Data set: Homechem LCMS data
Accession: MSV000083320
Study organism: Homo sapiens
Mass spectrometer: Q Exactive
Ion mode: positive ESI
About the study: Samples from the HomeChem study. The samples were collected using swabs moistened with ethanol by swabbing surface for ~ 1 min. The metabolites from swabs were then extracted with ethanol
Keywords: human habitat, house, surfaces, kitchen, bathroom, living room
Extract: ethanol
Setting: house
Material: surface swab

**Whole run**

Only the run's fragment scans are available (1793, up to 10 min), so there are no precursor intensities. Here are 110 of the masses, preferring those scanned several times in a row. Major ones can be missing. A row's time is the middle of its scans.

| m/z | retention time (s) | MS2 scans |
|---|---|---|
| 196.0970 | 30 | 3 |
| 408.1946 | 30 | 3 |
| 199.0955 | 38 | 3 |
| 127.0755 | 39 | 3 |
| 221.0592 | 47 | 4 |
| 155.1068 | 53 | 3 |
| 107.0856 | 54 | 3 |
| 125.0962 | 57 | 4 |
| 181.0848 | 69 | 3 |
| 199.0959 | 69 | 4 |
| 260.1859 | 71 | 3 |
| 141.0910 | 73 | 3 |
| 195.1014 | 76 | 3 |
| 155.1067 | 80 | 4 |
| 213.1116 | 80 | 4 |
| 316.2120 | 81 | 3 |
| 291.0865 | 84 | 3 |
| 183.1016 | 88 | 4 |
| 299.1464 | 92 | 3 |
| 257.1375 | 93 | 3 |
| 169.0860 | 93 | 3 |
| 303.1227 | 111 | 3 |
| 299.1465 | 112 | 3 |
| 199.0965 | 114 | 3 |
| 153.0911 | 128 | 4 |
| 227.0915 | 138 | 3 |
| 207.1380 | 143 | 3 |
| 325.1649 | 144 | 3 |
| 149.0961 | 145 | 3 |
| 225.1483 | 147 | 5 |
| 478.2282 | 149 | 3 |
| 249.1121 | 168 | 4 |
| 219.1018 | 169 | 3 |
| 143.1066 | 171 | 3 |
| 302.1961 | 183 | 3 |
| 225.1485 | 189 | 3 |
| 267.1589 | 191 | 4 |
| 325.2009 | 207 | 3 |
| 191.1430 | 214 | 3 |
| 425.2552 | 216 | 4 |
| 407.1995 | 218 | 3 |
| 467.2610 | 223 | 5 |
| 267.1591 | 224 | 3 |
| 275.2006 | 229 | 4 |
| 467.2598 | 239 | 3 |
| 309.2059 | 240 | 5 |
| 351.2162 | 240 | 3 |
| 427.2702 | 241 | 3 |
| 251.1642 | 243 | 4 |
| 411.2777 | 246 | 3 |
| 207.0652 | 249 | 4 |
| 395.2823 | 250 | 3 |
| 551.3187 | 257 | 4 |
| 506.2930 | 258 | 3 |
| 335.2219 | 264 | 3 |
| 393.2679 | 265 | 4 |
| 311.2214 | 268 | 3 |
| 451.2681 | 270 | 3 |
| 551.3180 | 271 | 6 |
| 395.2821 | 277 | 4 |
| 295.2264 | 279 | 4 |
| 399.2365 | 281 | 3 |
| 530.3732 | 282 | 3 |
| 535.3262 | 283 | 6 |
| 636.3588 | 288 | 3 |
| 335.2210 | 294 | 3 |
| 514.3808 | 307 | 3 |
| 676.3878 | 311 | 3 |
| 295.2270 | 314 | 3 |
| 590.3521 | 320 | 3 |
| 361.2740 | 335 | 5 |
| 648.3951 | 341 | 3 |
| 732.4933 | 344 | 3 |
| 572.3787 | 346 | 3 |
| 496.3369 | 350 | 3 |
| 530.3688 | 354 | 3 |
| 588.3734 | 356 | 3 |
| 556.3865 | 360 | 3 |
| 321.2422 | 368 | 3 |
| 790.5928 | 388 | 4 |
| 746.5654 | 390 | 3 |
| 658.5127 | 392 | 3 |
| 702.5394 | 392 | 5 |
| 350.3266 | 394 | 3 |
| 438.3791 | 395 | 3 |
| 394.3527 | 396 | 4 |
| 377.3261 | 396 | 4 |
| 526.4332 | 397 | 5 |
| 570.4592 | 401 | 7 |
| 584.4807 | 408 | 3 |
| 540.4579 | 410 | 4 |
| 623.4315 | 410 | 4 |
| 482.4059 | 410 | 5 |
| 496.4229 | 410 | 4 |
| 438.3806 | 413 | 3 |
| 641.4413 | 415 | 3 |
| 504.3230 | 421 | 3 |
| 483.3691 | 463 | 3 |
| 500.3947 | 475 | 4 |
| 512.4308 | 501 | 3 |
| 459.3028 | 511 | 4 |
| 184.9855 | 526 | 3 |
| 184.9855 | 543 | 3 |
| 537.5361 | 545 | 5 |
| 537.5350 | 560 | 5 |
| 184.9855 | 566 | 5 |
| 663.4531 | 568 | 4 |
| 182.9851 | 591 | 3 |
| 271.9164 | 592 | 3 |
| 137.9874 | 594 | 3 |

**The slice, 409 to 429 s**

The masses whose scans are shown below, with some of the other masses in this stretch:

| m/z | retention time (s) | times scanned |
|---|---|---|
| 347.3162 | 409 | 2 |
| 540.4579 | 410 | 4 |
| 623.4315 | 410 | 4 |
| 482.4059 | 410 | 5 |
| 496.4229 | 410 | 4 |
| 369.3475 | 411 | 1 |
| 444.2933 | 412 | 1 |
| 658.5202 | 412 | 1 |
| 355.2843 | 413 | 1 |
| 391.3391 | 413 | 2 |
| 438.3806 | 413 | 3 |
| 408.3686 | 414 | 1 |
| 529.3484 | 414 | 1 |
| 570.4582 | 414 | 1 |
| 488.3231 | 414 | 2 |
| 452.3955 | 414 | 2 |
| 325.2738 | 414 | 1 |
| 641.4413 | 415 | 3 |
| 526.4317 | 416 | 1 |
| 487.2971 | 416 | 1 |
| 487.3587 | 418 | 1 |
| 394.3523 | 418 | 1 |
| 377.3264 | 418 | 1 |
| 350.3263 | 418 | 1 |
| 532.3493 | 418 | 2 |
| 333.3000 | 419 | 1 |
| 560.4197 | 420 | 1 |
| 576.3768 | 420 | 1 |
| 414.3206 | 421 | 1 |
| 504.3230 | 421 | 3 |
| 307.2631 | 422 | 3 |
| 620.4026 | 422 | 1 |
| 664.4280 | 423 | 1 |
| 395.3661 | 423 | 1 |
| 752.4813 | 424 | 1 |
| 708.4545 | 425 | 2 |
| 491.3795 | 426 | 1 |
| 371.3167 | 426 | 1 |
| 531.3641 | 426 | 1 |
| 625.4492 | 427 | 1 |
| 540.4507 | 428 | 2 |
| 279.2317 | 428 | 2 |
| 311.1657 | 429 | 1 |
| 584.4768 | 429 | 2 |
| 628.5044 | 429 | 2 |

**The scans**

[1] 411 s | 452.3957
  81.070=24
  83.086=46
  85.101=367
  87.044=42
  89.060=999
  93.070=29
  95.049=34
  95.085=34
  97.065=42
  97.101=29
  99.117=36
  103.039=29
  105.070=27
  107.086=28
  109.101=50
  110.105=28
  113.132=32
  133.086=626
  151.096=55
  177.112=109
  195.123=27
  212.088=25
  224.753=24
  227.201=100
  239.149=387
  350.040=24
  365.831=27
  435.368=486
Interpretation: [M+NH4]+ of C24H50O6; a weak lead is CCCCCCCCCCCCCCOCCOCCOCCOCCOCCO or something close to it. Estimated probability 0.52. Class: Organooxygen compounds.
Peak formulas, by exact mass: 83.086: C6H11+ | 85.101: C6H13+ | 87.044: C4H7O2+ | 97.065: C6H9O+ | 109.101: C8H13+ | 151.096: C6H15O4+ | 227.201: C14H27O2+ | 239.149: C10H23O6+ | 435.368: C24H51O6+ (NH3 lost)

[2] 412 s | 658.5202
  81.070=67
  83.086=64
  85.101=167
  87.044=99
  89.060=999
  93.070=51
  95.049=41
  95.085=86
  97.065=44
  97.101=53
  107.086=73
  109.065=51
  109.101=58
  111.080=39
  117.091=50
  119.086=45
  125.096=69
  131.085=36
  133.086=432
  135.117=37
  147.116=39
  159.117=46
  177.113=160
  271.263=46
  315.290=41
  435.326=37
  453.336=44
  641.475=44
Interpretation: Small ions: 109.101 C8H13+, 109.065 C7H9O+, 107.086 C8H11+, 97.101 C7H13+, 95.085 C7H11+, 93.070 C7H9+, 89.060 C4H9O2+, 87.044 C4H7O2+, 85.101 C6H13+, 83.086 C6H11+, 81.070 C6H9+. Commonly read as 89.060 (polyethylene glycol unit), though other structures fit. Formula: undetermined. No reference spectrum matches.

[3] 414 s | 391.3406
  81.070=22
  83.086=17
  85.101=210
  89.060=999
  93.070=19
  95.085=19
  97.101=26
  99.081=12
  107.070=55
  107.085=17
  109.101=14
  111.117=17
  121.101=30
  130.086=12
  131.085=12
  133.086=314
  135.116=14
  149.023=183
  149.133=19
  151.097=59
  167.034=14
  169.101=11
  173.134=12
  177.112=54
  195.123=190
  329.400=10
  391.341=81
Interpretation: [M+H]+ of C22H46O5; a weak lead is 2-[2-[2-(2-tetradecoxyethoxy)ethoxy]ethoxy]ethanol, CCCCCCCCCCCCCCOCCOCCOCCOCCO or something close to it. Estimated probability 0.70. Class: Organooxygen compounds.
Peak formulas, by exact mass: 85.101: C6H13+ | 107.070: C4H11O3+ | 151.097: C6H15O4+ | 195.123: C8H19O5+ (C14H28 lost) | 391.341: C22H47O5+ precursor

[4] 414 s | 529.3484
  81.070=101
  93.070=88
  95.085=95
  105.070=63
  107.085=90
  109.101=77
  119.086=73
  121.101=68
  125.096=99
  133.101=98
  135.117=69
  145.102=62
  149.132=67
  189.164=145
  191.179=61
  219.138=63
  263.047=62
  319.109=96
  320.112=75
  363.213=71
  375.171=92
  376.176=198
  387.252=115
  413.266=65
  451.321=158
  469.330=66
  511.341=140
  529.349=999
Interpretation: Best ion formula, uncertain: C30H50NaO6+. A better scan would help confirm this. Estimated probability 0.83.
Peak formulas, by exact mass: 81.070: C6H9+ | 93.070: C7H9+ | 95.085: C7H11+ | 105.070: C8H9+ | 107.085: C8H11+ | 109.101: C8H13+ | 119.086: C9H11+ | 135.117: C10H15+ | 145.102: C11H13+ | 149.132: C11H17+ | 189.164: C14H21+ | 191.179: C14H23+ | 219.138: C14H19O2+ | 363.213: C19H32NaO5+ (C11H18O lost) | 387.252: C24H35O4+ | 413.266: C24H38NaO4+ (C6H12O2 lost) | 451.321: C30H43O3+ | 469.330: C28H46NaO4+ (C2H4O2 lost) | 511.341: C30H48NaO5+ (H2O lost) | 529.349: C30H50NaO6+ precursor

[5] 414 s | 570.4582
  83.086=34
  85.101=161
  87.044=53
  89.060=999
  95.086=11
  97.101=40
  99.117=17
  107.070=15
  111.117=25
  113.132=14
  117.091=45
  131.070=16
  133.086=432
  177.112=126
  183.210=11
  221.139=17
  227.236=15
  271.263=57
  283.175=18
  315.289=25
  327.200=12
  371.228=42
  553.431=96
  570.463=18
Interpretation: Likely formula C29H60O9 ([M+NH4]+, ion C29H64NO9+). Estimated probability 0.98.
Candidates for C29H60O9 [M+NH4]+, with the chance of each: CCCCCCCCCCCCCOCCOCCOCCOCCOCCOCCOCCOCCO, p=24% | CCCCCCCCCCCCOCCOCCOCCOCCOCCOCCOCCOCCOC, p=4% | CC(C)CCCCCCCCCCOCCOCCOCCOCCOCCOCCOCCOCCO, p=3% | something else, p=69%
Peak formulas, by exact mass: 85.101: C6H13+ | 87.044: C4H7O2+ | 89.060: C4H9O2+ | 97.101: C7H13+ | 117.091: C6H13O2+ | 177.112: C8H17O4+ | 271.263: C17H35O2+ | 371.228: C16H35O9+ (C13H29N lost) | 553.431: C29H61O9+ (NH3 lost) | 570.463: C29H64NO9+ precursor

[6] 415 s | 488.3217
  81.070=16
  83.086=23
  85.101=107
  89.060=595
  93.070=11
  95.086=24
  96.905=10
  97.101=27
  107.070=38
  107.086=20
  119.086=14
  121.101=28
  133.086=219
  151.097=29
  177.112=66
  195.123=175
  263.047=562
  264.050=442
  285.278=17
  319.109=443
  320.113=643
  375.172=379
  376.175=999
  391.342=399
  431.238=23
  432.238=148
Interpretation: Small ions: 89.060 C4H9O2+, 85.101 C6H13+. Commonly read as 89.060 (polyethylene glycol unit), though other structures fit. Formula: undetermined. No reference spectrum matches.

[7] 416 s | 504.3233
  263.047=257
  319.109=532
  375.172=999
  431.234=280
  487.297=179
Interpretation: [M+NH4]+ of C29H43O4P; best candidate, uncertain: CC(C)(C)c1cc2c(c(C(C)(C)C)c1)OP(=O)(O)Oc1c(cc(C(C)(C)C)cc1C(C)(C)C)C2. Estimated probability 0.63.
Candidates for C29H43O4P [M+NH4]+, with the chance of each: CC(C)(C)c1cc2c(c(C(C)(C)C)c1)OP(=O)(O)Oc1c(cc(C(C)(C)C)cc1C(C)(C)C)C2, p=63% | something else, p=37%
Peak formulas, by exact mass: 263.047: C13H12O4P+ | 319.109: C17H20O4P+ (C12H27N lost) | 375.172: C21H28O4P+ (C8H19N lost) | 431.234: C25H36O4P+ (C4H11N lost) | 487.297: C29H44O4P+ (NH3 lost)

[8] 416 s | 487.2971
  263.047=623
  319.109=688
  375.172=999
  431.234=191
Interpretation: [M+H]+ of C29H43O4P; best candidate, uncertain: CC(C)(C)c1cc2c(c(C(C)(C)C)c1)OP(=O)(O)Oc1c(cc(C(C)(C)C)cc1C(C)(C)C)C2. Estimated probability 0.54. Class: Organic phosphoric acids and derivatives.
Candidates for C29H43O4P [M+H]+, with the chance of each: CC(C)(C)c1cc2c(c(C(C)(C)C)c1)OP(=O)(O)Oc1c(cc(C(C)(C)C)cc1C(C)(C)C)C2, p=54% | CC(C)(C)c1ccc2c(C(C)(C)C)c1Cc1c(C(C)(C)C)ccc(c1C(C)(C)C)OP(=O)(O)O2, p=4% | COP1(=O)Oc2c(cc(C(C)(C)C)cc2C(C)(C)C)-c2cc(C(C)(C)C)cc(C(C)(C)C)c2O1, p=4% | CC(C)(C)c1cc2c(c(C(C)(C)C)c1)Cc1c(cc(C(C)(C)C)cc1C(C)(C)C)OP(=O)(O)O2, p=4% | something else, p=34%
Peak formulas, by exact mass: 263.047: C13H12O4P+ | 319.109: C17H20O4P+ (C12H24 lost) | 375.172: C21H28O4P+ (C8H16 lost) | 431.234: C25H36O4P+ (C4H8 lost)

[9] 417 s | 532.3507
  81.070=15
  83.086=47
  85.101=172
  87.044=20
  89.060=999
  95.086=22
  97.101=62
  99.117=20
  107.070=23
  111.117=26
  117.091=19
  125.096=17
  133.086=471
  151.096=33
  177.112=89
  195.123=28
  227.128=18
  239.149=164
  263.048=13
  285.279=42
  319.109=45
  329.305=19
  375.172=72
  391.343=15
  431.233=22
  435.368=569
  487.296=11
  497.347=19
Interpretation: [M+NH4]+ of C24H50O9S; probably CCCCCCCCCCCCCCOCCOCCOCCOCCOCCOS(=O)(=O)O or a near isomer. Estimated probability 0.71.
Peak formulas, by exact mass: 83.086: C6H11+ | 85.101: C6H13+ | 89.060: C4H9O2+ | 97.101: C7H13+ | 177.112: C8H17O4+ | 239.149: C10H23O6+ | 285.279: C18H37O2+ | 435.368: C24H51O6+ (H3NO3S lost)

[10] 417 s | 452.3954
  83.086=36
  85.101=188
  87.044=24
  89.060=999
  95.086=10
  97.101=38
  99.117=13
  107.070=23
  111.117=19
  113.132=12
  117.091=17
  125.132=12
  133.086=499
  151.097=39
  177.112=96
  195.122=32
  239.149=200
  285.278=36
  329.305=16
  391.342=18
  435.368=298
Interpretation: [M+NH4]+ of C24H50O6; a weak lead is CCCCCCCCCCCCCCOCCOCCOCCOCCOCCO or something close to it. Estimated probability 0.54. Class: Organooxygen compounds.
Peak formulas, by exact mass: 85.101: C6H13+ | 239.149: C10H23O6+ | 435.368: C24H51O6+ (NH3 lost)

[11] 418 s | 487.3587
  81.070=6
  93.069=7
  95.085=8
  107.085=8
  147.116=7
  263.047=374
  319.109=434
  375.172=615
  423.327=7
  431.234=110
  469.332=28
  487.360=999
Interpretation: Best ion formula, uncertain: C25H52NaO7+. This ion alone may not settle the call.

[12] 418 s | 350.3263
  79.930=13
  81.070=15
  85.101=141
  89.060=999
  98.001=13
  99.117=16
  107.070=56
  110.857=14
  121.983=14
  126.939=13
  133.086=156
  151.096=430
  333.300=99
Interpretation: [M+NH4]+ of C19H40O4; a weak lead is 2-[2-(2-tridecoxyethoxy)ethoxy]ethanol, CCCCCCCCCCCCCOCCOCCOCCO or something close to it. Estimated probability 0.55. Class: Organooxygen compounds.
Peak formulas, by exact mass: 85.101: C6H13+ | 107.070: C4H11O3+ | 151.096: C6H15O4+ (C13H29N lost) | 333.300: C19H41O4+ (NH3 lost)

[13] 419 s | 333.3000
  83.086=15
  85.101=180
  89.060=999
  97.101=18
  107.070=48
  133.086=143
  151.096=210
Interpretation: Comes out with scan 12, and the two masses fit one molecule, C19H40O4, as [M+NH4]+ there and [M+H]+ here. [M+H]+ of C19H40O4; a weak lead is 2-[2-(2-tridecoxyethoxy)ethoxy]ethanol, CCCCCCCCCCCCCOCCOCCOCCO or something close to it. Estimated probability 0.62. Class: Organooxygen compounds.
Peak formulas, by exact mass: 85.101: C6H13+ | 107.070: C4H11O3+ | 151.096: C6H15O4+ (C13H26 lost)

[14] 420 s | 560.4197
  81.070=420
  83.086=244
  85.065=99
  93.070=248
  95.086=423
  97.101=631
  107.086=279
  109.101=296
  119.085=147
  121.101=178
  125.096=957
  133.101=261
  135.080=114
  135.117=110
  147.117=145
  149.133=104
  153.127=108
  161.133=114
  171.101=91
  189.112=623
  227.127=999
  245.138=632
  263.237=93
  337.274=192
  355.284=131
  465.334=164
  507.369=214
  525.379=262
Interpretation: Small ions: 161.133 C12H17+, 153.127 C10H17O+, 149.133 C11H17+, 147.117 C11H15+, 135.117 C10H15+, 119.085 C9H11+, 109.101 C8H13+, 107.086 C8H11+, 97.101 C7H13+, 95.086 C7H11+, 93.070 C7H9+, 85.065 C5H9O+, 83.086 C6H11+, 81.070 C6H9+. Formula: undetermined. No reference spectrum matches.

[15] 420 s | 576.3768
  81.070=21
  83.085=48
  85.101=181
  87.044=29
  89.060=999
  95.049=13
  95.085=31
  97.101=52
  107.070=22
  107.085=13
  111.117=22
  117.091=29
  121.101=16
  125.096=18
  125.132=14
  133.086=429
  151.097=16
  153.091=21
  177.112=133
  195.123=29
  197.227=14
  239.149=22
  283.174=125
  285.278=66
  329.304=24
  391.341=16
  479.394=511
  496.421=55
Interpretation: [M+NH4]+ of C26H54O10S; a weak lead is CCCCCCCCCCCCCCOCCOCCOCCOCCOCCOCCOS(=O)(=O)O or something close to it. Estimated probability 0.53. Class: Organic sulfuric acids and derivatives.
Peak formulas, by exact mass: 83.085: C6H11+ | 85.101: C6H13+ | 89.060: C4H9O2+ | 97.101: C7H13+ | 177.112: C8H17O4+ | 283.174: C12H27O7+ | 285.278: C18H37O2+ | 479.394: C26H55O7+ (H3NO3S lost)

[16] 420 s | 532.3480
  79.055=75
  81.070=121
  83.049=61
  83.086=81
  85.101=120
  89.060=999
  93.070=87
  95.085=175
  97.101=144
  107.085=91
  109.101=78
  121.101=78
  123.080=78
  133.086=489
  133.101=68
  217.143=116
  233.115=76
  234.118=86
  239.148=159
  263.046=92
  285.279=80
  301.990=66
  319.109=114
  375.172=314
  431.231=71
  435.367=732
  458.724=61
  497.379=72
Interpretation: [M+NH4]+ of C24H50O9S; a weak lead is CCCCCCCCCCCCCCOCCOCCOCCOCCOCCOS(=O)(=O)O or something close to it. Estimated probability 0.67.
Peak formulas, by exact mass: 79.055: C6H7+ | 81.070: C6H9+ | 83.049: C5H7O+ | 83.086: C6H11+ | 85.101: C6H13+ | 89.060: C4H9O2+ | 93.070: C7H9+ | 95.085: C7H11+ | 97.101: C7H13+ | 107.085: C8H11+ | 109.101: C8H13+ | 217.143: C11H21O4+ | 285.279: C18H37O2+ | 431.231: C18H39O9S+ (C6H15N lost) | 435.367: C24H51O6+ (H3NO3S lost)

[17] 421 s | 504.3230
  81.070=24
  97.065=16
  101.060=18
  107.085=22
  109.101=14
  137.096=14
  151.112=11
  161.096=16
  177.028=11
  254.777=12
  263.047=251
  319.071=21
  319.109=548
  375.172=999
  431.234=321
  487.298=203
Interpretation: [M+NH4]+ of C29H43O4P; best candidate, uncertain: CC(C)(C)c1cc2c(c(C(C)(C)C)c1)OP(=O)(O)Oc1c(cc(C(C)(C)C)cc1C(C)(C)C)C2. Estimated probability 0.63.
Candidates for C29H43O4P [M+NH4]+, with the chance of each: CC(C)(C)c1cc2c(c(C(C)(C)C)c1)OP(=O)(O)Oc1c(cc(C(C)(C)C)cc1C(C)(C)C)C2, p=63% | something else, p=37%
Peak formulas, by exact mass: 263.047: C13H12O4P+ | 319.109: C17H20O4P+ (C12H27N lost) | 375.172: C21H28O4P+ (C8H19N lost) | 431.234: C25H36O4P+ (C4H11N lost) | 487.298: C29H44O4P+ (NH3 lost)

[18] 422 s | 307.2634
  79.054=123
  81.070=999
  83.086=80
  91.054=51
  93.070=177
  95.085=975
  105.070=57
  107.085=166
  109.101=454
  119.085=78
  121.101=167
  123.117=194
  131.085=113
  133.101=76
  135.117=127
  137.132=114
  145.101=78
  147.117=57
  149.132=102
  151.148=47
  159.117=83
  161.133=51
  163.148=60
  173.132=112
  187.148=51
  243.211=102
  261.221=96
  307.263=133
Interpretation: Likely formula C20H34O2 ([M+H]+, ion C20H35O2+). Estimated probability 0.97. Class: Fatty Acyls.
Peak formulas, by exact mass: 79.054: C6H7+ | 81.070: C6H9+ | 83.086: C6H11+ | 91.054: C7H7+ | 93.070: C7H9+ | 95.085: C7H11+ | 105.070: C8H9+ | 107.085: C8H11+ | 109.101: C8H13+ (C12H22O2 lost) | 119.085: C9H11+ (C11H24O2 lost) | 123.117: C9H15+ (C11H20O2 lost) | 131.085: C10H11+ | 135.117: C10H15+ (C10H20O2 lost) | 137.132: C10H17+ (C10H18O2 lost) | 145.101: C11H13+ | 147.117: C11H15+ (C9H20O2 lost) | 149.132: C11H17+ (C9H18O2 lost) | 151.148: C11H19+ (C9H16O2 lost) | 159.117: C12H15+ | 161.133: C12H17+ (C8H18O2 lost) | 163.148: C12H19+ (C8H16O2 lost) | 243.211: C18H27+ | 261.221: C18H29O+ (C2H6O lost) | 307.263: C20H35O2+ precursor

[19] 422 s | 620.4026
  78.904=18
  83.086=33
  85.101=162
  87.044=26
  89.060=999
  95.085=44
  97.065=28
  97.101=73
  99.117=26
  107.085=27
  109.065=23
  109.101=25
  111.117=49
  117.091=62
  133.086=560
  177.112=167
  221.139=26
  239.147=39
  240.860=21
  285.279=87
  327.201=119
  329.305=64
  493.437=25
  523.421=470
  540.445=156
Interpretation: [M+NH4]+ of C28H58O11S; probably CCCCCCCCCCCCCCOCCOCCOCCOCCOCCOCCOCCOS(=O)(=O)O or a near isomer. Estimated probability 0.72.
Peak formulas, by exact mass: 85.101: C6H13+ | 89.060: C4H9O2+ | 95.085: C7H11+ | 97.101: C7H13+ | 111.117: C8H15+ | 117.091: C6H13O2+ | 177.112: C8H17O4+ | 285.279: C18H37O2+ | 327.201: C14H31O8+ | 329.305: C20H41O3+ | 523.421: C28H59O8+ (H3NO3S lost)

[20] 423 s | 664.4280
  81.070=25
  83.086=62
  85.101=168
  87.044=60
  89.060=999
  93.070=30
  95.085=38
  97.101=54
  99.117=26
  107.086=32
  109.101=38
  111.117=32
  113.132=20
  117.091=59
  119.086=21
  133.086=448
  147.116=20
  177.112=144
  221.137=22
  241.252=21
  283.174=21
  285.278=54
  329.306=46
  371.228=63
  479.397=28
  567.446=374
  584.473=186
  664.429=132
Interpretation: [M+NH4]+ of C30H62O12S; a weak lead is CCCCCCCCCCCCCCOCCOCCOCCOCCOCCOCCOCCOCCOS(=O)(=O)O or something close to it. Estimated probability 0.69. Class: Organic sulfuric acids and derivatives.
Peak formulas, by exact mass: 83.086: C6H11+ | 85.101: C6H13+ | 87.044: C4H7O2+ | 89.060: C4H9O2+ | 97.101: C7H13+ | 117.091: C6H13O2+ | 177.112: C8H17O4+ | 285.278: C18H37O2+ | 329.306: C20H41O3+ | 371.228: C16H35O9+ | 567.446: C30H63O9+ (H3NO3S lost) | 664.429: C30H66NO12S+ precursor

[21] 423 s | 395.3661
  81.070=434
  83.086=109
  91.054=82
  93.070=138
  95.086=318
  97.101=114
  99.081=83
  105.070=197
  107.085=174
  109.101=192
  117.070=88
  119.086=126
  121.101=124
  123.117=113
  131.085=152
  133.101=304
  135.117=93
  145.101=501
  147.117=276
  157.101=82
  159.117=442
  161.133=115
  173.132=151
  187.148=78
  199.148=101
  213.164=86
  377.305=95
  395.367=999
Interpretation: Likely formula C29H50O2 ([M+H-2H2O]+, ion C29H47+). Estimated probability 0.85. Class: Steroids and steroid derivatives.
Peak formulas, by exact mass: 81.070: C6H9+ | 83.086: C6H11+ | 91.054: C7H7+ | 93.070: C7H9+ | 95.086: C7H11+ | 97.101: C7H13+ | 105.070: C8H9+ | 107.085: C8H11+ | 109.101: C8H13+ | 117.070: C9H9+ | 119.086: C9H11+ | 123.117: C9H15+ | 131.085: C10H11+ | 135.117: C10H15+ | 145.101: C11H13+ | 147.117: C11H15+ | 157.101: C12H13+ | 159.117: C12H15+ | 161.133: C12H17+ | 173.132: C13H17+ | 187.148: C14H19+ | 199.148: C15H19+ (C14H28 lost) | 213.164: C16H21+ (C13H26 lost) | 395.367: C29H47+ precursor

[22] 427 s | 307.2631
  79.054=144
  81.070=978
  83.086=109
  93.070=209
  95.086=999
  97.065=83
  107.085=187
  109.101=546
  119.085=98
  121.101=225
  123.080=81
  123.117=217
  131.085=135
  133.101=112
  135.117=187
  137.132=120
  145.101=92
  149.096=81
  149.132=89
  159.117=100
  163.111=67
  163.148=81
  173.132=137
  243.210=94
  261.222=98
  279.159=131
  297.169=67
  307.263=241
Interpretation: Likely formula C20H34O2 ([M+H]+, ion C20H35O2+). Estimated probability 0.96.
Peak formulas, by exact mass: 79.054: C6H7+ | 81.070: C6H9+ | 83.086: C6H11+ | 93.070: C7H9+ | 95.086: C7H11+ | 97.065: C6H9O+ | 107.085: C8H11+ | 109.101: C8H13+ (C12H22O2 lost) | 119.085: C9H11+ (C11H24O2 lost) | 123.117: C9H15+ (C11H20O2 lost) | 131.085: C10H11+ | 135.117: C10H15+ (C10H20O2 lost) | 137.132: C10H17+ (C10H18O2 lost) | 145.101: C11H13+ | 149.096: C10H13O+ (C10H22O lost) | 149.132: C11H17+ (C9H18O2 lost) | 159.117: C12H15+ | 163.111: C11H15O+ (C9H20O lost) | 163.148: C12H19+ (C8H16O2 lost) | 243.210: C18H27+ | 261.222: C18H29O+ (C2H6O lost) | 307.263: C20H35O2+ precursor

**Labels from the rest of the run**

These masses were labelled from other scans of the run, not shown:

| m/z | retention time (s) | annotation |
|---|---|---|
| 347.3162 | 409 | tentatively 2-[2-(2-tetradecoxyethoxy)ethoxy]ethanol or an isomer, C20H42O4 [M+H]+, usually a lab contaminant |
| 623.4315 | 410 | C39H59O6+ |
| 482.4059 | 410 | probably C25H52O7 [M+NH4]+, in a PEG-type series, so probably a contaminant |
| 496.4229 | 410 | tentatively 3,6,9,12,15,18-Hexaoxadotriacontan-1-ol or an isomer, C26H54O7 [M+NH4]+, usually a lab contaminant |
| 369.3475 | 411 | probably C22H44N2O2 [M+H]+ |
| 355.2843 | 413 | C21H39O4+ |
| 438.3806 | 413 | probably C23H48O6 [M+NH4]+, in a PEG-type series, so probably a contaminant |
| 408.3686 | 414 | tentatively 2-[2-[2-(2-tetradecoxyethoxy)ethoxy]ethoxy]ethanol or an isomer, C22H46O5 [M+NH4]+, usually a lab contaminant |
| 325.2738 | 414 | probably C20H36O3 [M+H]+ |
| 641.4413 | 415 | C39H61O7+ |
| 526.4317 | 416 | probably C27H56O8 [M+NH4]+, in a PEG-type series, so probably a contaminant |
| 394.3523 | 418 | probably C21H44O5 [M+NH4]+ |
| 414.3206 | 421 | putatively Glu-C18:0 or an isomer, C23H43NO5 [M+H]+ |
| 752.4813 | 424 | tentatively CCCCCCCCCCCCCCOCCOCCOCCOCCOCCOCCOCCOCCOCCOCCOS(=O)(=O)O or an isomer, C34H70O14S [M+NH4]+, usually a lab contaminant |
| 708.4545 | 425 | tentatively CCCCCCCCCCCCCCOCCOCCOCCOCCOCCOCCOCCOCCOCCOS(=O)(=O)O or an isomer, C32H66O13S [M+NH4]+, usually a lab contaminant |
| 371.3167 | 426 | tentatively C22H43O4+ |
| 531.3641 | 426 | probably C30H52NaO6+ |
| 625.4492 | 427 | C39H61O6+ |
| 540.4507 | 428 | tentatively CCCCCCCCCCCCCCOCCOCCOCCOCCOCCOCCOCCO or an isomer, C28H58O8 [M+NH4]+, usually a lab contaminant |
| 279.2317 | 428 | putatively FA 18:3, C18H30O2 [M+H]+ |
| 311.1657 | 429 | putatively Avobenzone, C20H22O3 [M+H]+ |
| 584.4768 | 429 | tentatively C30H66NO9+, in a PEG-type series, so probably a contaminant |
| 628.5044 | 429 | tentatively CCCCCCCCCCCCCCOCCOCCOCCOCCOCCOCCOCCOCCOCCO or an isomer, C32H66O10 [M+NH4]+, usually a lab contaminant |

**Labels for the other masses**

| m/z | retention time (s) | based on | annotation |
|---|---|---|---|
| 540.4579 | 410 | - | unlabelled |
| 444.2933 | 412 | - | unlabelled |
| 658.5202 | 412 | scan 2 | unlabelled |
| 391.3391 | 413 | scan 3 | tentatively 2-[2-[2-(2-tetradecoxyethoxy)ethoxy]ethoxy]ethanol or an isomer, C22H46O5 [M+H]+, usually a lab contaminant |
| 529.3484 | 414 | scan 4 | tentatively C30H50NaO6+ |
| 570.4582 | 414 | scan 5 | probably C29H60O9 [M+NH4]+, in a PEG-type series, so probably a contaminant |
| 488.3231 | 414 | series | probably an ethoxylated polymer, in a series with steps of C2H4O |
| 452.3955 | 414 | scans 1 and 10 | tentatively CCCCCCCCCCCCCCOCCOCCOCCOCCOCCO or an isomer, C24H50O6 [M+NH4]+, usually a lab contaminant |
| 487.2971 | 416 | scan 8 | tentatively CC(C)(C)c1cc2c(c(C(C)(C)C)c1)OP(=O)(O)Oc1c(cc(C(C)(C)C)cc1C(C)(C)C)C2, C29H43O4P [M+H]+, usually a lab contaminant |
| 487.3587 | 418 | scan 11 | tentatively C25H52NaO7+ |
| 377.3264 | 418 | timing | probably [M+H]+ of the molecule that gives 394.3523 (C21H44O5) |
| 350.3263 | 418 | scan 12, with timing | probably [M+NH4]+ of the molecule that gives 333.3000 (tentatively 2-[2-(2-tridecoxyethoxy)ethoxy]ethanol or an isomer), usually a lab contaminant |
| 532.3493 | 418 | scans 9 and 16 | likely CCCCCCCCCCCCCCOCCOCCOCCOCCOCCOS(=O)(=O)O or an isomer, C24H50O9S [M+NH4]+, usually a lab contaminant |
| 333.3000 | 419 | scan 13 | tentatively 2-[2-(2-tridecoxyethoxy)ethoxy]ethanol or an isomer, C19H40O4 [M+H]+, usually a lab contaminant |
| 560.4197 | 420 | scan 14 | unlabelled |
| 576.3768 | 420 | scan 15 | tentatively CCCCCCCCCCCCCCOCCOCCOCCOCCOCCOCCOS(=O)(=O)O or an isomer, C26H54O10S [M+NH4]+, usually a lab contaminant |
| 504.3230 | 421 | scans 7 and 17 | tentatively CC(C)(C)c1cc2c(c(C(C)(C)C)c1)OP(=O)(O)Oc1c(cc(C(C)(C)C)cc1C(C)(C)C)C2, C29H43O4P [M+NH4]+, usually a lab contaminant |
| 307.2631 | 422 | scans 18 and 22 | probably C20H34O2 [M+H]+ |
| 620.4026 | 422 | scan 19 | likely CCCCCCCCCCCCCCOCCOCCOCCOCCOCCOCCOCCOS(=O)(=O)O or an isomer, C28H58O11S [M+NH4]+, usually a lab contaminant |
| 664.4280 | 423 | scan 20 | tentatively CCCCCCCCCCCCCCOCCOCCOCCOCCOCCOCCOCCOCCOS(=O)(=O)O or an isomer, C30H62O12S [M+NH4]+, usually a lab contaminant |
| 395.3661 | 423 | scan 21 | probably C29H50O2 [M+H-2H2O]+ |
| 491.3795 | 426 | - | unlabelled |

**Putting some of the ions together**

- At 418 s, 2 masses probably come from one molecule, C21H44O5: 394.3523 [M+NH4]+ and 377.3264 [M+H]+.
- At 419 s, 2 masses probably come from one molecule, tentatively 2-[2-(2-tridecoxyethoxy)ethoxy]ethanol or an isomer (C19H40O4), usually a lab contaminant: 333.3000 [M+H]+ and 350.3263 [M+NH4]+.